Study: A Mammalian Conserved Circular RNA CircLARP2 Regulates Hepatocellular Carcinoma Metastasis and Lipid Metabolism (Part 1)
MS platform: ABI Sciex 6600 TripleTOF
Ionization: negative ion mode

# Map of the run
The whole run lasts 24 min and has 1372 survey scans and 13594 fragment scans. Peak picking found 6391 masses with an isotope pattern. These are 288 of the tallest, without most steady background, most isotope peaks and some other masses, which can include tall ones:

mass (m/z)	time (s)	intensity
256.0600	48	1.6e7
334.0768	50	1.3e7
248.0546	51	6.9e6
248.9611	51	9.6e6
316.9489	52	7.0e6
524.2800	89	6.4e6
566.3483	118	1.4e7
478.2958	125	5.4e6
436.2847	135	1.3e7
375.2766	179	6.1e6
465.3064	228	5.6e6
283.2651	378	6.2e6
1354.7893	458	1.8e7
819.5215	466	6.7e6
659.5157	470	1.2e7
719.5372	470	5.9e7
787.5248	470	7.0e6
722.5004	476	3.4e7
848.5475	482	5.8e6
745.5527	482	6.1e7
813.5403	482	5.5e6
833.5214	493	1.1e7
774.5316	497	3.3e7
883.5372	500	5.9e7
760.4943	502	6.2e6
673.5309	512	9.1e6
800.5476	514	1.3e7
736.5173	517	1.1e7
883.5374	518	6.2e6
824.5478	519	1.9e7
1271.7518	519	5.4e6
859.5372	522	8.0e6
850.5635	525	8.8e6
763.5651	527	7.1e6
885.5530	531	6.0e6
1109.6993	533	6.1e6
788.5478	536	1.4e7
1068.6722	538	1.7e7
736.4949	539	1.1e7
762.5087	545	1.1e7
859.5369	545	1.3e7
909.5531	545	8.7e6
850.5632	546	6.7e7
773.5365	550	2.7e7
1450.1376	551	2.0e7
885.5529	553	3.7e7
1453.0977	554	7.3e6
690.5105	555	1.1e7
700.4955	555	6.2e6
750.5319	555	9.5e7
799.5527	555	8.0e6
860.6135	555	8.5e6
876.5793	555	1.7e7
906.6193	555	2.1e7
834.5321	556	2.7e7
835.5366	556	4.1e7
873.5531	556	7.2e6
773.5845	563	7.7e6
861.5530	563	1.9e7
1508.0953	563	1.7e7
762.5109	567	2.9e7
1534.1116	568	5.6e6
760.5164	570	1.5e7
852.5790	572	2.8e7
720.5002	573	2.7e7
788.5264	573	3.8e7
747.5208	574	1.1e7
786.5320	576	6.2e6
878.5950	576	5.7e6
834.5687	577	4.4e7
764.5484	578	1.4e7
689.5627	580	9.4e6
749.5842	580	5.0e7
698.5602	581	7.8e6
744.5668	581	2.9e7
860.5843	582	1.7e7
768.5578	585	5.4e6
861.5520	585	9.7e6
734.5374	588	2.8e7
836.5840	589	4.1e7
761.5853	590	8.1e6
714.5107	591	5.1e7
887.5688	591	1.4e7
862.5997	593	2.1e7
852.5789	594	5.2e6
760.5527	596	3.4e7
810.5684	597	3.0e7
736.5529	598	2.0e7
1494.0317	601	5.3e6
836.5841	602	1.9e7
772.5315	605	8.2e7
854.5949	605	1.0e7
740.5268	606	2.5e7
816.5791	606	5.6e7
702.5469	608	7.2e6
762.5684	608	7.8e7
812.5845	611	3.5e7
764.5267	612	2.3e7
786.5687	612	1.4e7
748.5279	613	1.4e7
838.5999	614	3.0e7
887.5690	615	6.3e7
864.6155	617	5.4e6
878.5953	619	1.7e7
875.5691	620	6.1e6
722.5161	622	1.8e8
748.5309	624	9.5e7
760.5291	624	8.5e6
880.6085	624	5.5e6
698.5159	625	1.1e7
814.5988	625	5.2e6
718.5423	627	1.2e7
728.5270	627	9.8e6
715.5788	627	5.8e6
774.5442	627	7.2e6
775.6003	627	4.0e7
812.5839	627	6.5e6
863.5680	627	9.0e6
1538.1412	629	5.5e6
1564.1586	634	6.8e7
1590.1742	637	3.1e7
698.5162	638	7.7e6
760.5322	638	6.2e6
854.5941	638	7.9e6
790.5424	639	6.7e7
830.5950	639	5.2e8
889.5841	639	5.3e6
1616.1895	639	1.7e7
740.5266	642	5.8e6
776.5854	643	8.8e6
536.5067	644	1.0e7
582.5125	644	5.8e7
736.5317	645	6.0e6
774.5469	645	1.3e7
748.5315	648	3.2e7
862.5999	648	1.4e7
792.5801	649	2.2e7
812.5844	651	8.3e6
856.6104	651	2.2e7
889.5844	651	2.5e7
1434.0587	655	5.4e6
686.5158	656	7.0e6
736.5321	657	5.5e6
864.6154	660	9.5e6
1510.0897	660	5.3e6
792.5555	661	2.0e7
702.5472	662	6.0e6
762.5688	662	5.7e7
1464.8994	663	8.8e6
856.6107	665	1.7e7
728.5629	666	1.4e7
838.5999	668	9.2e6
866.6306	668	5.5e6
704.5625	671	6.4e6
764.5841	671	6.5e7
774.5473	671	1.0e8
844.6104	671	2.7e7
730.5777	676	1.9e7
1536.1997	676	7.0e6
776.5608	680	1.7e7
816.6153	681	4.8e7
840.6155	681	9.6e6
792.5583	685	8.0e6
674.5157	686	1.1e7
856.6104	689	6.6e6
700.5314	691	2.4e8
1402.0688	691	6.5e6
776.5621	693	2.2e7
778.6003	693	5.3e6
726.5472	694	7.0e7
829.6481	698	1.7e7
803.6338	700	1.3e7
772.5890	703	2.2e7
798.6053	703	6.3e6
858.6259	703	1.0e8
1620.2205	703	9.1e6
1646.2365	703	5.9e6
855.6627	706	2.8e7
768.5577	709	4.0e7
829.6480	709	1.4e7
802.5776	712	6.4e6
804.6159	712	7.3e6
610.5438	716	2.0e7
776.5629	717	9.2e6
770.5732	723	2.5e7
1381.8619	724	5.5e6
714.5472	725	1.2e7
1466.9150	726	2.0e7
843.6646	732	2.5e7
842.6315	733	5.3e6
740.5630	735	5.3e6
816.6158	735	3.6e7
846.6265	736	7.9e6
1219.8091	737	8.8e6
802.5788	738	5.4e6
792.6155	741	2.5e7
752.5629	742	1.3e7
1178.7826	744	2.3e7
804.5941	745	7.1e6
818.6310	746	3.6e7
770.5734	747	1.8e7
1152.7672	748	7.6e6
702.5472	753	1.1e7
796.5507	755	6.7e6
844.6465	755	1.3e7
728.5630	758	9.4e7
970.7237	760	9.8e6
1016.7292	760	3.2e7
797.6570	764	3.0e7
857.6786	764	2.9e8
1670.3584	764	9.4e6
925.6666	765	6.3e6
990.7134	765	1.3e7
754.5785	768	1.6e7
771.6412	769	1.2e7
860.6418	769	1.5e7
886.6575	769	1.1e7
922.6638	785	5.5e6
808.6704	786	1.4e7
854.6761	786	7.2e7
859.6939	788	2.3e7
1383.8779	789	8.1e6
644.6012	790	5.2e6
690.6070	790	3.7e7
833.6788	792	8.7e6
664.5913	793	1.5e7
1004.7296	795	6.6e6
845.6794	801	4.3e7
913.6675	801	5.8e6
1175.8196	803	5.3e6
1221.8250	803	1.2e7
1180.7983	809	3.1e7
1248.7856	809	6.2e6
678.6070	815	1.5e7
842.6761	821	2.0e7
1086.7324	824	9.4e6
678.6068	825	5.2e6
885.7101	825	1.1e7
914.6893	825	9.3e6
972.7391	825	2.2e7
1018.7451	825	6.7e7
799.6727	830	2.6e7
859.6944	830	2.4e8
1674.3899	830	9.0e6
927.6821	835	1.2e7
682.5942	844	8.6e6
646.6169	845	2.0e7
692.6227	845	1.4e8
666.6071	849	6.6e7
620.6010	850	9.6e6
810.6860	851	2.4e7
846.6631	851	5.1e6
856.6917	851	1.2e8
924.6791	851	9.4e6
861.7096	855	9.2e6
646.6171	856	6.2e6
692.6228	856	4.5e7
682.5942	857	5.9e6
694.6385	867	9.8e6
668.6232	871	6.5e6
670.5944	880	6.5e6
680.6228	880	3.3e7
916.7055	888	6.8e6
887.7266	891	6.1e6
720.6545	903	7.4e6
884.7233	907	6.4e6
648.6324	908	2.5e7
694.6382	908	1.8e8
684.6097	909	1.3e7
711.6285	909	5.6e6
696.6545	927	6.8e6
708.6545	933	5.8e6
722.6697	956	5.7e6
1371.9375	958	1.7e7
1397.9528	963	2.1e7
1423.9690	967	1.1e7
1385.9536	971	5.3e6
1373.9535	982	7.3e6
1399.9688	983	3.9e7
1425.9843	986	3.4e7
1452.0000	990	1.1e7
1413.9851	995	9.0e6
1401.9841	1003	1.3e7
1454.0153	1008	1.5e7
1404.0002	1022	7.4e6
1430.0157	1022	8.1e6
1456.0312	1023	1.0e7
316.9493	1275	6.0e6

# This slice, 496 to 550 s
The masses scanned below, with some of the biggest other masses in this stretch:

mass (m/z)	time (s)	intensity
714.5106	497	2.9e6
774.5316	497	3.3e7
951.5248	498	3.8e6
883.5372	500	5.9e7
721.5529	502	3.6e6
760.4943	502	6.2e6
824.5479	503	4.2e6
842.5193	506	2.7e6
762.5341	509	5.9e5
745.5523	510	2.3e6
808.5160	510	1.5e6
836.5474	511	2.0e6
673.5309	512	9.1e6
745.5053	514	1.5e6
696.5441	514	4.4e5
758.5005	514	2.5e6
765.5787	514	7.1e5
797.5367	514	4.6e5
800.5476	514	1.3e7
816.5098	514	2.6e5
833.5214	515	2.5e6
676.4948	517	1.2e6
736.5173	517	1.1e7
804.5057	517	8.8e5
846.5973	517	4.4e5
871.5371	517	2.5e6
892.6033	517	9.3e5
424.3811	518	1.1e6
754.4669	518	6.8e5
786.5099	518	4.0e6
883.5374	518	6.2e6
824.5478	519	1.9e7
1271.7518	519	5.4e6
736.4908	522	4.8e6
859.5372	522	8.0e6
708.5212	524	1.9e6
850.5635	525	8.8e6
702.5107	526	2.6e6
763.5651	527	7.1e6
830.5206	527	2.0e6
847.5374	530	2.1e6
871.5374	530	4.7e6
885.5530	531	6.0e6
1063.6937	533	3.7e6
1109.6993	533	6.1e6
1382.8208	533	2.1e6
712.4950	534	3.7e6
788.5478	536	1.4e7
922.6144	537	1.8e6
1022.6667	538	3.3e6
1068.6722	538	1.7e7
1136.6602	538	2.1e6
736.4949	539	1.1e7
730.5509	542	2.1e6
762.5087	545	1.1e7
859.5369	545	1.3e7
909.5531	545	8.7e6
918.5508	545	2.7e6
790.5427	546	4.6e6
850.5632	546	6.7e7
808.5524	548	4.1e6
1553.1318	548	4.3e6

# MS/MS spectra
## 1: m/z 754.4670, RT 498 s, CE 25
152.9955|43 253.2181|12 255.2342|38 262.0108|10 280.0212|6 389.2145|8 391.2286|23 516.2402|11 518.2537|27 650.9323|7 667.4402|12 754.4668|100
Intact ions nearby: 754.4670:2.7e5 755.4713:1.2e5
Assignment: Tentatively the lipid PS 32:1 (C38H72NO10P, [M+Na-2H]-). Another ion of the same compound would help confirm this.
Annotated peaks:
  754.4668 C38H70NNaO10P- (precursor)
  518.2537 C24H41NO9P-
  391.2286 C26H31O3-
  389.2145 C26H29O3-
  280.0212 C6H12NNaO8P-
  262.0108 C6H10NNaO7P-
  255.2342 C16H31O2-
  253.2181 C16H29O2-

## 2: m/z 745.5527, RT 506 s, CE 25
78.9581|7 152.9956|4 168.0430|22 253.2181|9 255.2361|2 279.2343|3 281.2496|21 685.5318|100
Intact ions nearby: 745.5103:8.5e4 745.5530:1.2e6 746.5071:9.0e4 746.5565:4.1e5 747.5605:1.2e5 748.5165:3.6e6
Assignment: SM 34:2;O2, C39H77N2O6P, [M+HCOO]-; sphingomyelin by its class-specific fragments. Only the total of carbons and double bonds is known.
Annotated peaks:
  685.5318 C38H74N2O6P- (C2H4O2 lost)
  281.2496 C18H33O2-
  253.2181 C16H29O2-
  168.0430 C4H11NO4P-

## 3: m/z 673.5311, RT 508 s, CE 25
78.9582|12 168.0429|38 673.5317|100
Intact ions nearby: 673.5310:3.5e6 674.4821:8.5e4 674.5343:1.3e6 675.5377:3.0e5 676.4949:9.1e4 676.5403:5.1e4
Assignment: Likely formula C37H75N2O6P ([M-H]-, ion C37H74N2O6P-).
Annotated peaks:
  673.5317 C37H74N2O6P- (precursor)
  168.0429 C4H11NO4P-

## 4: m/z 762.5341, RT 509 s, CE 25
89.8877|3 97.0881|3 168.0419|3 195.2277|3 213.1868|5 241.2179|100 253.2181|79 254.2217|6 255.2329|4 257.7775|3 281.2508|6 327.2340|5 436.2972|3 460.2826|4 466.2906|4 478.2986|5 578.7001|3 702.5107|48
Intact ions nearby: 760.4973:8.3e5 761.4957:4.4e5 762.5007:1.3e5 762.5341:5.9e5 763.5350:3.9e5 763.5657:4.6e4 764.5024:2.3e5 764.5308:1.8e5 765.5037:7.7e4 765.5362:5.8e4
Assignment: The fragments point to phosphatidylcholine: PC 15:0_16:1, C39H76NO8P, [M+HCOO]-.
Annotated peaks:
  702.5107 C38H73NO8P- (C2H4O2 lost)
  327.2340 C22H31O2-
  253.2181 C16H29O2-
  241.2179 C15H29O2-
  213.1868 C13H25O2-

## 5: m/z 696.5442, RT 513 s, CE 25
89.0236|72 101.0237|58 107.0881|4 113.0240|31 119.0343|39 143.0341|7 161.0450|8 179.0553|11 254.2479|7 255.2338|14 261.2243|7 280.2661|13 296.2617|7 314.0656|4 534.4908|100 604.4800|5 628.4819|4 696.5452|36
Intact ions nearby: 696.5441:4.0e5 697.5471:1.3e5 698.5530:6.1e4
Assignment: [M-H]- of HexCer 34:2;O2, C40H75NO8.

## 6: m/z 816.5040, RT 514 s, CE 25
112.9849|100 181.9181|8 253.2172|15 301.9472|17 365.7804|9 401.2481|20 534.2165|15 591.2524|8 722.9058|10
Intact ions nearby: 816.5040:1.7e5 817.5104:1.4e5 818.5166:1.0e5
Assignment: Tentatively the lipid PC 30:1 (C38H74NO8P, [M+CF3COO]-). Another ion of the same compound would help confirm this.
Annotated peaks:
  253.2172 C16H29O2-

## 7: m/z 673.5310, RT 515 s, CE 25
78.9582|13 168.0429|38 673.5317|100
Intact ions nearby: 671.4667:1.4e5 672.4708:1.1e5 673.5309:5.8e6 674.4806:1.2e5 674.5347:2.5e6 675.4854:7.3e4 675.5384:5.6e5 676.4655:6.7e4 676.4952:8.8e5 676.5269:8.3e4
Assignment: Likely formula C37H75N2O6P ([M-H]-, ion C37H74N2O6P-).
Annotated peaks:
  673.5317 C37H74N2O6P- (precursor)
  168.0429 C4H11NO4P-

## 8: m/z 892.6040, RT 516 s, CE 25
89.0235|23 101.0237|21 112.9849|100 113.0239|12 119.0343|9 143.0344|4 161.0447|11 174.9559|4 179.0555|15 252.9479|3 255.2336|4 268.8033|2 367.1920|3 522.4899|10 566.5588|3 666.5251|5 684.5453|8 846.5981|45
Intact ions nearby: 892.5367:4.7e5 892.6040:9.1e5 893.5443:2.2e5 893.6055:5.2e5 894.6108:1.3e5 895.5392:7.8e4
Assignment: Composition C46H86NO15-; not identified further.

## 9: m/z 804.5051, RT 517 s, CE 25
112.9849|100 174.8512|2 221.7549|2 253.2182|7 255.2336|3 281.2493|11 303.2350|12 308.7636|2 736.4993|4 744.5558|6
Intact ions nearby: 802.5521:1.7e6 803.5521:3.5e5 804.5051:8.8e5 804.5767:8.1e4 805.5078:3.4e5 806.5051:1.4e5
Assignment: Composition C41H75NO12P-; not identified further. Another ion of the same compound would help confirm this. Some main peaks are unassigned, so the spectrum may be mixed.

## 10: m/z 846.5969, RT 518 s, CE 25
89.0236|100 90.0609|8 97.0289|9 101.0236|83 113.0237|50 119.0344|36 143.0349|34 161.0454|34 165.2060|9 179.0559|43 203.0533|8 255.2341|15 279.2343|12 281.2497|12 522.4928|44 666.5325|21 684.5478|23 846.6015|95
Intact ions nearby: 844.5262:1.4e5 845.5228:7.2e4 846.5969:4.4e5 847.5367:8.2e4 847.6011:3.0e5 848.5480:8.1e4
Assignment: Composition C45H84NO13-; not identified further.

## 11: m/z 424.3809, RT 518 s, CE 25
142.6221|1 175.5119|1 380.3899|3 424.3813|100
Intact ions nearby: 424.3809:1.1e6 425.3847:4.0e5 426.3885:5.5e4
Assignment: Likely formula C26H51NO3 ([M-H]-, ion C26H50NO3-). A better scan would help confirm this.
Annotated peaks:
  424.3813 C26H50NO3- (precursor)
  380.3899 C25H50NO- (CO2 lost)
Structure candidates for C26H51NO3 [M-H]-, most likely first:
  0.42 Tetracosanoylglycine, CCCCCCCCCCCCCCCCCCCCCCCC(=O)NCC(=O)O
  0.58 not listed

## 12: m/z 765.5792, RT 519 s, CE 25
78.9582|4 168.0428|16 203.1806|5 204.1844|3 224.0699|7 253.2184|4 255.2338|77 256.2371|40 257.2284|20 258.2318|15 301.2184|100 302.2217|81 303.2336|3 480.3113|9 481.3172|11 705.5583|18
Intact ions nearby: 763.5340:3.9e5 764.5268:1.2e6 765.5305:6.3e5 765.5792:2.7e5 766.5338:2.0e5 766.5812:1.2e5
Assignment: Likely the lipid SM 34:0;O3 (C39H81N2O7P, [M+HCOO]-). A better scan would help confirm this. The spectrum may be mixed.
Annotated peaks:
  705.5583 C38H78N2O7P- (C2H4O2 lost)
  480.3113 C23H47NO7P-
  301.2184 C20H29O2-
  257.2284 C19H29-
  255.2338 C16H31O2-
  224.0699 C7H15NO5P-
  203.1806 C15H23-
  168.0428 C4H11NO4P-

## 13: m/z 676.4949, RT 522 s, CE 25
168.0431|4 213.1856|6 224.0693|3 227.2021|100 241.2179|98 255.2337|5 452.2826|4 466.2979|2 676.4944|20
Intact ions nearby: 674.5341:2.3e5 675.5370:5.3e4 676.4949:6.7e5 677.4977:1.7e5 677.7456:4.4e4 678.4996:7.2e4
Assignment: Likely formula C36H72NO8P ([M-H]-, ion C36H71NO8P-).
Annotated peaks:
  676.4944 C36H71NO8P- (precursor)
  255.2337 C16H31O2-
  241.2179 C15H29O2-
  227.2021 C14H27O2-
  168.0431 C4H11NO4P-
Structure candidates for C36H72NO8P [M-H]-, most likely first:
  0.13 CCCCCCCCCCCCCCC(=O)OC(COC(=O)CCCCCCCCCCCCC)COP(=O)(O)OCCN(C)C
  0.12 CCCCCCCCCCCCCCC(=O)OCC(COP(=O)(O)OCCN(C)C)OC(=O)CCCCCCCCCCCCC
  0.75 not listed

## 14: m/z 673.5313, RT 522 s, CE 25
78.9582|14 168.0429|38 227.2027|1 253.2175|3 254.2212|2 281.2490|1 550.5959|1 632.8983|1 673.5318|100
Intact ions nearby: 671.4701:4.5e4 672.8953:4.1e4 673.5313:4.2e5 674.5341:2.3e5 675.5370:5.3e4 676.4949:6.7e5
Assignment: Likely formula C37H75N2O6P ([M-H]-, ion C37H74N2O6P-).
Annotated peaks:
  673.5318 C37H74N2O6P- (precursor)
  253.2175 C16H29O2-
  168.0429 C4H11NO4P-

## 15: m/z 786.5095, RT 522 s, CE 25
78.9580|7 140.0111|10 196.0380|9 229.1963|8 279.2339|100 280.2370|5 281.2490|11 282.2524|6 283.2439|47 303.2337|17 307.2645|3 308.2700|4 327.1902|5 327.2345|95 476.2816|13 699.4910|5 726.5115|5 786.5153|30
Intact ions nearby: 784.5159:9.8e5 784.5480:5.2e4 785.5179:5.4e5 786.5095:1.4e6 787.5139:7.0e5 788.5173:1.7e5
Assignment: Fragments are those of a phosphatidylethanolamine. Mass fits PE 18:2_22:6, C45H74NO8P, as [M-H]-.
Annotated peaks:
  786.5153 C45H73NO8P- (precursor)
  476.2816 C30H38NO4-
  327.2345 C22H31O2-
  303.2337 C20H31O2-
  283.2439 C21H31-
  281.2490 C18H33O2-
  279.2339 C18H31O2-
  229.1963 C17H25-
  196.0380 C5H11NO5P-

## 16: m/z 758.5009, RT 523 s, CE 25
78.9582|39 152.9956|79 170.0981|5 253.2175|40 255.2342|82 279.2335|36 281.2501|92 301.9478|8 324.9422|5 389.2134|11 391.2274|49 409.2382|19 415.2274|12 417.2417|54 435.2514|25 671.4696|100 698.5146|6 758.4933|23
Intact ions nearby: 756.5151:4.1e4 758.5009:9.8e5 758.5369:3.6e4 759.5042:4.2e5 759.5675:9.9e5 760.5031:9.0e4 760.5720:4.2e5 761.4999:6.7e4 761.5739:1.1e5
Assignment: Appears at about the same time as scan 13, and together they fit one molecule, C36H72NO8P, as [M-H]- there and [M-H+CH3COONa]- here. From this scan alone: [M-H]- of PS 34:2, C40H74NO10P (rule-based lipid annotation). Only the total of carbons and double bonds is known.
Annotated peaks:
  758.4933 C40H73NO10P- (precursor)
  671.4696 C37H68O8P- (C3H5NO2 lost)
  417.2417 C21H38O6P-
  415.2274 C21H36O6P-
  409.2382 C19H38O7P-
  391.2274 C19H36O6P-
  389.2134 C26H29O3-
  281.2501 C18H33O2-
  279.2335 C18H31O2-
  255.2342 C16H31O2-
  253.2175 C16H29O2-
  170.0981 C12H12N-
  152.9956 C3H6O5P-

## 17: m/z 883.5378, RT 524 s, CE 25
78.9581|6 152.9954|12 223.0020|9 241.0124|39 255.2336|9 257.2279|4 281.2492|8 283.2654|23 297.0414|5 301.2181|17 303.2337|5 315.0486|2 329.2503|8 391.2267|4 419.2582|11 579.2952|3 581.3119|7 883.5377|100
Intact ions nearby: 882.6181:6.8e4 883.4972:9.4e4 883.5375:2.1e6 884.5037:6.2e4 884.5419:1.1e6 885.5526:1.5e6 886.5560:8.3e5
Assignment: PI 38:5, C47H81O13P, [M-H]-; phosphatidylinositol by its class-specific fragments.
Annotated peaks:
  883.5377 C47H80O13P- (precursor)
  581.3119 C27H50O11P-
  579.2952 C27H48O11P-
  419.2582 C21H40O6P-
  391.2267 C19H36O6P-
  329.2503 C22H33O2-
  303.2337 C20H31O2-
  301.2181 C20H29O2-
  297.0414 C16H9O6-
  283.2654 C18H35O2-
  281.2492 C18H33O2-
  257.2279 C19H29-
  255.2336 C16H31O2-
  241.0124 C6H10O8P-
  223.0020 C6H8O7P-
  152.9954 C3H6O5P-

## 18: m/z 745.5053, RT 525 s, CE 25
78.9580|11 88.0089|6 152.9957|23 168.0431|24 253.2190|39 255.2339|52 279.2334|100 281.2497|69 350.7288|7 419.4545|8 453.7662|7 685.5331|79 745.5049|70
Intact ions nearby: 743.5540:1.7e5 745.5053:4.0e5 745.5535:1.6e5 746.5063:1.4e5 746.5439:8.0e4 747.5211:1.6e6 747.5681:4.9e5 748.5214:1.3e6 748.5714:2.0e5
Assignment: PG 34:2, C40H75O10P, [M-H]-; phosphatidylglycerol (or its isomer BMP) by its class-specific fragments.
Annotated peaks:
  745.5049 C40H74O10P- (precursor)
  281.2497 C18H33O2-
  279.2334 C18H31O2-
  255.2339 C16H31O2-
  253.2190 C16H29O2-
  168.0431 C8H8O4-•
  152.9957 C3H6O5P-

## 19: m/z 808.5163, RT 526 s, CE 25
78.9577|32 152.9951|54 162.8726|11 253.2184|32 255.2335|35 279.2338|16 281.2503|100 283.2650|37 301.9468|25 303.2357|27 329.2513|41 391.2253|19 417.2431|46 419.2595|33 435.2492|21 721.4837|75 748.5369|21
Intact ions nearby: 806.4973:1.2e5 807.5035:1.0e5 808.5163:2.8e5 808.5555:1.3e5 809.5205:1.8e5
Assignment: Lipid: PS 38:5 (C44H76NO10P, [M-H]-).
Annotated peaks:
  721.4837 C41H70O8P- (C3H5NO2 lost)
  419.2595 C28H35O3-
  417.2431 C21H38O6P-
  283.2650 C18H35O2-
  281.2503 C18H33O2-
  279.2338 C18H31O2-
  255.2335 C16H31O2-
  253.2184 C16H29O2-

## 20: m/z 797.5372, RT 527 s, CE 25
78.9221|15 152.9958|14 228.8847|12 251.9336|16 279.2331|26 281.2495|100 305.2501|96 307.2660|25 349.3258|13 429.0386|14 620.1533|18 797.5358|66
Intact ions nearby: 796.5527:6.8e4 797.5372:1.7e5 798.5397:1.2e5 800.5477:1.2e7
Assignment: phosphatidylglycerol (or its isomer BMP); PG 18:1_20:3; C44H79O10P; [M-H]-.
Annotated peaks:
  797.5358 C44H78O10P- (precursor)
  307.2660 C20H35O2-
  305.2501 C20H33O2-
  281.2495 C18H33O2-
  279.2331 C18H31O2-
  152.9958 C3H6O5P-

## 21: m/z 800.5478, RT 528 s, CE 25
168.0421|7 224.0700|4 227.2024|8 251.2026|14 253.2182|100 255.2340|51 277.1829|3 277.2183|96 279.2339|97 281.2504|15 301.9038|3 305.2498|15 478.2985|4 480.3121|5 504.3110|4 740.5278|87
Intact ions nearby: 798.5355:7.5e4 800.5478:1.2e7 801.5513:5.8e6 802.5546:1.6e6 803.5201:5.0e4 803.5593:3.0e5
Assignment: Fragments are those of a phosphatidylcholine. Mass fits PC 34:3, C42H78NO8P, as [M+HCOO]-.
Annotated peaks:
  740.5278 C41H75NO8P- (C2H4O2 lost)
  480.3121 C23H47NO7P-
  305.2498 C20H33O2-
  281.2504 C18H33O2-
  279.2339 C18H31O2-
  277.2183 C18H29O2-
  255.2340 C16H31O2-
  253.2182 C16H29O2-
  251.2026 C16H27O2-
  227.2024 C14H27O2-

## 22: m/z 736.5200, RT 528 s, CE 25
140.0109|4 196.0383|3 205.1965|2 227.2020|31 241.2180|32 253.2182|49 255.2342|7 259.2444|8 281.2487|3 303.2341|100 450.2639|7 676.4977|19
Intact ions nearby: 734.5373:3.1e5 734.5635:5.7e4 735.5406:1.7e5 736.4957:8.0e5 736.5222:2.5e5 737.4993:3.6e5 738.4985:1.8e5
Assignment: Formula candidates: C45H70NO7- 0.23. The spectrum may be mixed.

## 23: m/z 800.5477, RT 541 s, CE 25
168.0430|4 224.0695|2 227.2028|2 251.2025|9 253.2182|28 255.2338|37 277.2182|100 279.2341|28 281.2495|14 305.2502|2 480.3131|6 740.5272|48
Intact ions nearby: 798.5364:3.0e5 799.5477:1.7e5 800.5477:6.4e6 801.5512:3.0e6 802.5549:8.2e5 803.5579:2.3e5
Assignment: Lipid: PC 34:3 (C42H78NO8P, [M+HCOO]-). Sum composition; the individual chains are not resolved.
Annotated peaks:
  740.5272 C41H75NO8P- (C2H4O2 lost)
  281.2495 C18H33O2-
  279.2341 C18H31O2-
  277.2182 C18H29O2-
  255.2338 C16H31O2-
  253.2182 C16H29O2-
  251.2025 C16H27O2-

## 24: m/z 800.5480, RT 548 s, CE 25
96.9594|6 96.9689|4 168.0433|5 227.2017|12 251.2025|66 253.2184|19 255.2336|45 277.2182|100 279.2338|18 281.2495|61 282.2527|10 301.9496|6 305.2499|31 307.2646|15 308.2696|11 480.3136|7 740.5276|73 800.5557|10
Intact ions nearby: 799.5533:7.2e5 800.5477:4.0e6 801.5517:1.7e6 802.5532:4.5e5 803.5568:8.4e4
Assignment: PC 34:3, C42H78NO8P, [M+HCOO]-; phosphatidylcholine by its class-specific fragments.
Annotated peaks:
  800.5557 C43H79NO10P- (precursor)
  740.5276 C41H75NO8P- (C2H4O2 lost)
  307.2646 C20H35O2-
  305.2499 C20H33O2-
  281.2495 C18H33O2-
  279.2338 C18H31O2-
  277.2182 C18H29O2-
  255.2336 C16H31O2-
  253.2184 C16H29O2-
  251.2025 C16H27O2-
  227.2017 C14H27O2-
  168.0433 C4H11NO4P-

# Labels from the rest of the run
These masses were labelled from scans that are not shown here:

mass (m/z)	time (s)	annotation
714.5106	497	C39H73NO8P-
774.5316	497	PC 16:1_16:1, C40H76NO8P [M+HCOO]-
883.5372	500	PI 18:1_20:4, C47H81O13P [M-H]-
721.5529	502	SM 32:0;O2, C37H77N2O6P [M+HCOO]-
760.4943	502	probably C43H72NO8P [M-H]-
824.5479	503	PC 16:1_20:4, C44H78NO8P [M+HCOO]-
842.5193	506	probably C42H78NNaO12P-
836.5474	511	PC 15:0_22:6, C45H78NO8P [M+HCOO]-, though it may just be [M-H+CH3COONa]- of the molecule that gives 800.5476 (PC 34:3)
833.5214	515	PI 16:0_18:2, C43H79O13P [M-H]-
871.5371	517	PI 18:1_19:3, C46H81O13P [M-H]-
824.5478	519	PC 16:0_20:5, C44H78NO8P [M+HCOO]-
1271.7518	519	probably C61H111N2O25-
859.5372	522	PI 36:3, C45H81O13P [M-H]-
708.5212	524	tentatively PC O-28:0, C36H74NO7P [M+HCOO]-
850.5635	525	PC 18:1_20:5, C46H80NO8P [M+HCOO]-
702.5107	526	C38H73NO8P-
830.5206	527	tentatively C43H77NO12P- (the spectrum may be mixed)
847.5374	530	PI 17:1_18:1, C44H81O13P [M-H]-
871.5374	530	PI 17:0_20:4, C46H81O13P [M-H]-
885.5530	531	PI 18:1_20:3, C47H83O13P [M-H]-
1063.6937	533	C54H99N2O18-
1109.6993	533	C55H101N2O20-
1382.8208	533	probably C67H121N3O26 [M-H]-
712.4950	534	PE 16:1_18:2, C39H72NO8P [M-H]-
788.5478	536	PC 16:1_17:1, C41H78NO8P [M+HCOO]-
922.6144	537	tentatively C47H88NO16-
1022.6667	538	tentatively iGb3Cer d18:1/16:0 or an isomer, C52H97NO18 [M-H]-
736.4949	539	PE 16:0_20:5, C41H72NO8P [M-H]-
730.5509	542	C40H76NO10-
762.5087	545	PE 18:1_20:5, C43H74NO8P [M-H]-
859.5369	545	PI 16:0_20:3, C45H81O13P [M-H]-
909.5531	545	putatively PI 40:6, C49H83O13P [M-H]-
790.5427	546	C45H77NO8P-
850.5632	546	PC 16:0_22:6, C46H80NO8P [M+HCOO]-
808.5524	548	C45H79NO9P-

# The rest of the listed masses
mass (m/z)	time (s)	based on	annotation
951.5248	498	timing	probably [M-H+HCOONa]- of the molecule that gives 883.5372 (PI 18:1_20:4)
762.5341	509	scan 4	PC 15:0_16:1, C39H76NO8P [M+HCOO]-
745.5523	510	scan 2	SM 34:2;O2, C39H77N2O6P [M+HCOO]-
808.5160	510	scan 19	PS 38:5, C44H76NO10P [M-H]-
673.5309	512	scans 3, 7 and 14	probably C37H75N2O6P [M-H]-
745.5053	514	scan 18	PG 34:2 or its isomer BMP, C40H75O10P [M-H]-
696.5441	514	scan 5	likely HexCer 34:2;O2, C40H75NO8 [M-H]-
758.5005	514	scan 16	PS 34:2, C40H74NO10P [M-H]-
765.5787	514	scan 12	likely SM 34:0;O3, C39H81N2O7P [M+HCOO]- (the spectrum may be mixed)
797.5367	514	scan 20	PG 18:1_20:3 or its isomer BMP, C44H79O10P [M-H]-
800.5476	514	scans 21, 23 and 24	PC 34:3, C42H78NO8P [M+HCOO]-
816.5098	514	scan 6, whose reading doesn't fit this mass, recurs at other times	not assigned (perhaps background, or a peak's tail)
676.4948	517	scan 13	probably C36H72NO8P [M-H]-
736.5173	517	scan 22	not assigned
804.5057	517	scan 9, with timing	probably [M+HCOO]- of the molecule that gives 758.5005 (PS 34:2)
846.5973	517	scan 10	probably C45H84NO13-
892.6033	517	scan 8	probably C46H86NO15-
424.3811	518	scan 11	probably C26H51NO3 [M-H]-
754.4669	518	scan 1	tentatively PS 32:1, C38H72NO10P [M+Na-2H]-
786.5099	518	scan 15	PE 18:2_22:6, C45H74NO8P [M-H]-
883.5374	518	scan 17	PI 38:5, C47H81O13P [M-H]-
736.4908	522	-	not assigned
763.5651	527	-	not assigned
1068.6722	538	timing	probably [M+HCOO]- of the molecule that gives 1022.6667 (tentatively iGb3Cer d18:1/16:0 or an isomer)
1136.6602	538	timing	probably [M+CF3COO]- of the molecule that gives 1022.6667 (tentatively iGb3Cer d18:1/16:0 or an isomer)
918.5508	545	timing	probably [M+HCOO+HCOONa]- of the molecule that gives 850.5632 (PC 16:0_22:6)
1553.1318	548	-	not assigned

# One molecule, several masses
- At 500 s, 2 masses probably come from one molecule, PI 18:1_20:4 (C47H81O13P): 883.5372 [M-H]- and 951.5248 [M-H+HCOONa]-.
- At 514 s, 2 masses probably come from one molecule, PS 34:2 (C40H74NO10P): 758.5005 [M-H]- and 804.5057 [M+HCOO]-.
- At 538 s, 3 masses probably come from one molecule, tentatively iGb3Cer d18:1/16:0 or an isomer (C52H97NO18): 1022.6667 [M-H]-, 1068.6722 [M+HCOO]- and 1136.6602 [M+CF3COO]-.
- At 546 s, 2 masses probably come from one molecule, PC 16:0_22:6 (C46H80NO8P): 850.5632 [M+HCOO]- and 918.5508 [M+HCOO+HCOONa]-.